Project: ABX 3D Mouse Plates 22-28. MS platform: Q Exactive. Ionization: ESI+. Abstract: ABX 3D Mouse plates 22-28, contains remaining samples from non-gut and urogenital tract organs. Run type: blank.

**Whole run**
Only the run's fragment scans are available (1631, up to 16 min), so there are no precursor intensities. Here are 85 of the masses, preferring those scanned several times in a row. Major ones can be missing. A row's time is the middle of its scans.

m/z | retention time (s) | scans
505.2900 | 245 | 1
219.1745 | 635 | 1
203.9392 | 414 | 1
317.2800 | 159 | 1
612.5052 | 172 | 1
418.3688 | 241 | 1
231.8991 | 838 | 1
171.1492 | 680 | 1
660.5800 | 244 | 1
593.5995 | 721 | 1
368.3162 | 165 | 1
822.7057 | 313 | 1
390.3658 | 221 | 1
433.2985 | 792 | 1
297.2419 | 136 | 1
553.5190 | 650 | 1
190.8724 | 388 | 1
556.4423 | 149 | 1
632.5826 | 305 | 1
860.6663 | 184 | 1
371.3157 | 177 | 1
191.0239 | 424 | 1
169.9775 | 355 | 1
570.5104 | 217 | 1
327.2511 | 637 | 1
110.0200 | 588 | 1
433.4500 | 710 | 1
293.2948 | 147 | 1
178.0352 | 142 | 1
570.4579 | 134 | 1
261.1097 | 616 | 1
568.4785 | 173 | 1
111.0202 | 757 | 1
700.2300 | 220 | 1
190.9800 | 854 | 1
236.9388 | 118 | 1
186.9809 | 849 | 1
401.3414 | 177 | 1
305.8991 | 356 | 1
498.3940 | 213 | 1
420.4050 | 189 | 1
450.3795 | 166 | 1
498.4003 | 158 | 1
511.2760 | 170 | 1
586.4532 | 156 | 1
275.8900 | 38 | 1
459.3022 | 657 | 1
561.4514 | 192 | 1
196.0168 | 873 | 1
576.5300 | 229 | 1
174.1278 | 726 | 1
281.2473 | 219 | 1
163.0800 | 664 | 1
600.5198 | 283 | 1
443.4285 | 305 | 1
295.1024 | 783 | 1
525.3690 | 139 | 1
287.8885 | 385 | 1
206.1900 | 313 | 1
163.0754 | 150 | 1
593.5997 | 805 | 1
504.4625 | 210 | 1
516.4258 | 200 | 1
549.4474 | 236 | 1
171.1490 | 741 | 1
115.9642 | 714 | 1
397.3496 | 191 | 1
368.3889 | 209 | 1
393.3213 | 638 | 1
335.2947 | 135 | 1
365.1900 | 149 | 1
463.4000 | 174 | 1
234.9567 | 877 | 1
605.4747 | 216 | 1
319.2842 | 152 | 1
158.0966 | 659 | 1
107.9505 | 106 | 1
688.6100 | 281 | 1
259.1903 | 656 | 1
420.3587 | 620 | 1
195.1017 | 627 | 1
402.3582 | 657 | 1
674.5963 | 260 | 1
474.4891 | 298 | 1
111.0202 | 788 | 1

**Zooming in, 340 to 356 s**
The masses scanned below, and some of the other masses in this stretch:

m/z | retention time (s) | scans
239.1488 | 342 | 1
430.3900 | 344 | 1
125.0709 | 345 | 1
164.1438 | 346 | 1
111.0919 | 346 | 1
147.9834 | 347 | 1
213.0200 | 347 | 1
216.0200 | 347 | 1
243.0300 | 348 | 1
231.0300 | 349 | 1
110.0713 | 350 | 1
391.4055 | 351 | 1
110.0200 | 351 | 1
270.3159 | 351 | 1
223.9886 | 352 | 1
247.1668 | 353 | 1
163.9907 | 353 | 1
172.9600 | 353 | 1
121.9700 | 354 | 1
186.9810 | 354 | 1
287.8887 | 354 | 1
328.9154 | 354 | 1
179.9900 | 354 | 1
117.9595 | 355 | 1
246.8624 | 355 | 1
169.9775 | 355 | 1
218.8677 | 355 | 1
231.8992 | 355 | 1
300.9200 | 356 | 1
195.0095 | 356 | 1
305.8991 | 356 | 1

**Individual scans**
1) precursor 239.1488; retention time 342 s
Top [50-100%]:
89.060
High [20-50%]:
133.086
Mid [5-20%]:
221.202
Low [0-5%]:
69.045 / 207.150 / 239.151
[M+H]+ of C10H22O6, probably pentaethylene glycol, OCCOCCOCCOCCOCCO.
Chance of each structure for C10H22O6 [M+H]+: pentaethylene glycol, OCCOCCOCCOCCOCCO: 0.88; something else: 0.12
Peak assignments: 239.151 C10H23O6+ precursor; 133.086 C6H13O3+ loss of C4H10O3; 89.060 C4H9O2+ loss of C6H14O4

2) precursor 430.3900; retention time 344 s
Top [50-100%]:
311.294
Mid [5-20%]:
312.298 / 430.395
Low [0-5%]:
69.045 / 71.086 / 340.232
[M]+ of C25H52NO4; a weak lead is bis(2-hydroxyethyl)-methyl-(2-octadecanoyloxyethyl)azanium, CCCCCCCCCCCCCCCCCC(=O)OCC[N+](C)(CCO)CCO or something close to it.
Peak assignments: 311.294 C20H39O2+ loss of C5H13NO2

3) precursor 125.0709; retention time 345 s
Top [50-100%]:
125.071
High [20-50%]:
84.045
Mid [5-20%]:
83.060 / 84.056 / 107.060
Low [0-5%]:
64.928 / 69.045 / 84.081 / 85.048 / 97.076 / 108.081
Ion formula C6H9N2O+; adduct and structure open.
Peak assignments: 125.071 C6H9N2O+ precursor; 107.060 C6H7N2+ loss of H2O; 84.045 C4H6NO+ loss of C2H3N; 83.060 C4H7N2+ loss of C2H2O; 69.045 C3H5N2+ loss of C3H4O

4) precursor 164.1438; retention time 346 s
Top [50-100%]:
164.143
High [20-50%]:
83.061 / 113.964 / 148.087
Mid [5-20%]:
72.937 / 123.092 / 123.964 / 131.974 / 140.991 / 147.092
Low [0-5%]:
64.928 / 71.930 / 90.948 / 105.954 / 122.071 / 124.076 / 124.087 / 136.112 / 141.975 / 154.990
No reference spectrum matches. No formula scored well. Precursor loses C2H4 to 136.112. Fragments with one fitting formula: 136.112 C9H14N+.

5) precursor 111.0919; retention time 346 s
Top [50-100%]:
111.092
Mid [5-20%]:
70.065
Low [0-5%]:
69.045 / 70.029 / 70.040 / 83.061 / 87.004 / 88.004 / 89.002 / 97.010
Ion formula C6H11N2+; adduct and structure open. A better scan would help confirm this.
Peak assignments: 111.092 C6H11N2+ precursor; 83.061 C4H7N2+ loss of C2H4; 70.065 C4H8N+ loss of C2H3N; 69.045 C3H5N2+ loss of C3H6

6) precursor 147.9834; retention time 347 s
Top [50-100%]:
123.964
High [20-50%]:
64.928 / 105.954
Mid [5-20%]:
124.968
Likely inorganic or metal-containing ion.

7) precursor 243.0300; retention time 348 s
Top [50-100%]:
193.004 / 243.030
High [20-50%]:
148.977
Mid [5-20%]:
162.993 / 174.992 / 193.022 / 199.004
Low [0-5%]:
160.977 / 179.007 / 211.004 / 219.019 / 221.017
Likely metal adduct ion.

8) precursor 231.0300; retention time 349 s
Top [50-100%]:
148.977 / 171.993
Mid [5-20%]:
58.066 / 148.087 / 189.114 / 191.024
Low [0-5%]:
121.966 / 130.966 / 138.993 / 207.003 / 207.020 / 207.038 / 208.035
Reads as iron adduct ion (FeC6H13N3O3+).

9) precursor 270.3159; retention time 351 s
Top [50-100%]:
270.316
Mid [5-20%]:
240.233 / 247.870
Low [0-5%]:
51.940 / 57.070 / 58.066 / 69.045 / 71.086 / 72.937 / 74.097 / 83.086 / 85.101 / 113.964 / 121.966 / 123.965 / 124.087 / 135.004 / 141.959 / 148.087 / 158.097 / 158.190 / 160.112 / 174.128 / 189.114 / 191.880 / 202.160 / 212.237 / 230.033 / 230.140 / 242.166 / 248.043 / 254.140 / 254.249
Ion formula probably C18H40N+.

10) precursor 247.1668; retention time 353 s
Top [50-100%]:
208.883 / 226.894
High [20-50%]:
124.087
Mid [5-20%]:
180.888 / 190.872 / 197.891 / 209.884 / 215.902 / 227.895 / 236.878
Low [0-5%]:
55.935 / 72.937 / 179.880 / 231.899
Ion formula probably C12H19N6+. The call may need more than this one scan. Some main peaks are unassigned, so the spectrum may be mixed.

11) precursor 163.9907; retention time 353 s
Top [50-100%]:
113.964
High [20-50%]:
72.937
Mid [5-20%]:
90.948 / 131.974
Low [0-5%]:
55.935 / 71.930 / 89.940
Likely inorganic or metal-containing ion.

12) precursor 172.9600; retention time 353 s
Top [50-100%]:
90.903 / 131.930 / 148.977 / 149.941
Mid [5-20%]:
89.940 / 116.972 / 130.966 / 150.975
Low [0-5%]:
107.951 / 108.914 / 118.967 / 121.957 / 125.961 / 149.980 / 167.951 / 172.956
Likely inorganic or metal-containing ion.

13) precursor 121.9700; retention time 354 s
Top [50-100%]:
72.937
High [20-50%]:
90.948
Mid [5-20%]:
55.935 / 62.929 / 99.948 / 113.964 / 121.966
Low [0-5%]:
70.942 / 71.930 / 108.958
Likely inorganic or metal-containing ion.

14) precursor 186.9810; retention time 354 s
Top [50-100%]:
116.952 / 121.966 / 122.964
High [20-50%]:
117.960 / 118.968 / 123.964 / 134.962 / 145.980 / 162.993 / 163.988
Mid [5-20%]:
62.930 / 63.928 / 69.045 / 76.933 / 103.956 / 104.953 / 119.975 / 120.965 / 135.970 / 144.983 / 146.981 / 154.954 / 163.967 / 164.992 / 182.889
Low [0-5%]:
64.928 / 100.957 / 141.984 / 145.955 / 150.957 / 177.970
Likely inorganic or metal-containing ion.

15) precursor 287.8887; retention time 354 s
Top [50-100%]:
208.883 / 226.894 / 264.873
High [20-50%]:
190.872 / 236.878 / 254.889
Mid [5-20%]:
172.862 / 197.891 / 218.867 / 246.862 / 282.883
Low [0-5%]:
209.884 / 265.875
Likely inorganic or metal-containing ion.

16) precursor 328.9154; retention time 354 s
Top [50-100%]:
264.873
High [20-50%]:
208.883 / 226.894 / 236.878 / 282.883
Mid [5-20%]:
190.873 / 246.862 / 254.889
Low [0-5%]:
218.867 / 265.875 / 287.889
Likely inorganic or metal-containing ion.

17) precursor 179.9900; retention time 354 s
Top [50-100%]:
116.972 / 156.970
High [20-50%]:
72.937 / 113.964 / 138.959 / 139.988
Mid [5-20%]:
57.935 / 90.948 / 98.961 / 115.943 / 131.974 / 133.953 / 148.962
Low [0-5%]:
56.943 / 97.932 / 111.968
Likely inorganic or metal-containing ion.

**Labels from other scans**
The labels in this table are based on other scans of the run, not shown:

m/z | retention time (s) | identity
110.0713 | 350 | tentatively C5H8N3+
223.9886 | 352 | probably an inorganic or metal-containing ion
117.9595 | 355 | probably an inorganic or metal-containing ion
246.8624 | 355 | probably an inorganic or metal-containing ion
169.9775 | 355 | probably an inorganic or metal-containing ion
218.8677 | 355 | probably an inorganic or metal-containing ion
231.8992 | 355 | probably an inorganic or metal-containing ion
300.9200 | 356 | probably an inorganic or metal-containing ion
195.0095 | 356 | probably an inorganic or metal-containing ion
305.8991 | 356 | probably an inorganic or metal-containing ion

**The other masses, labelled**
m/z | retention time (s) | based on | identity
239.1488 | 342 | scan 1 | likely pentaethylene glycol, C10H22O6 [M+H]+, usually a lab contaminant
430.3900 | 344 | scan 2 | tentatively bis(2-hydroxyethyl)-methyl-(2-octadecanoyloxyethyl)azanium or an isomer, C25H52NO4 [M]+, usually a lab contaminant
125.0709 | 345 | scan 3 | C6H9N2O+
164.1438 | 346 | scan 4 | no label
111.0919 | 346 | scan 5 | probably C6H11N2+
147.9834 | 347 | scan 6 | probably an inorganic or metal-containing ion
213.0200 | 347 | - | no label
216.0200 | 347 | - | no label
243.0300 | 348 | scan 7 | probably a metal adduct ion
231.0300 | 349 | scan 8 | probably an iron adduct ion
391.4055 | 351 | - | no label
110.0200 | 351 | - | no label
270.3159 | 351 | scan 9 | tentatively C18H40N+
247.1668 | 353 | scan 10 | tentatively C12H19N6+ (the spectrum may be mixed)
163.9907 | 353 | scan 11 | probably an inorganic or metal-containing ion
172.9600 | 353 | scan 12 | probably an inorganic or metal-containing ion
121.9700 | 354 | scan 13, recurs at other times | probably an inorganic or metal-containing ion (perhaps background, or a peak's tail)
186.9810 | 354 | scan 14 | probably an inorganic or metal-containing ion
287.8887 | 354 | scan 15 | probably an inorganic or metal-containing ion
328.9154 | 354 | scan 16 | probably an inorganic or metal-containing ion
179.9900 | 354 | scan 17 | probably an inorganic or metal-containing ion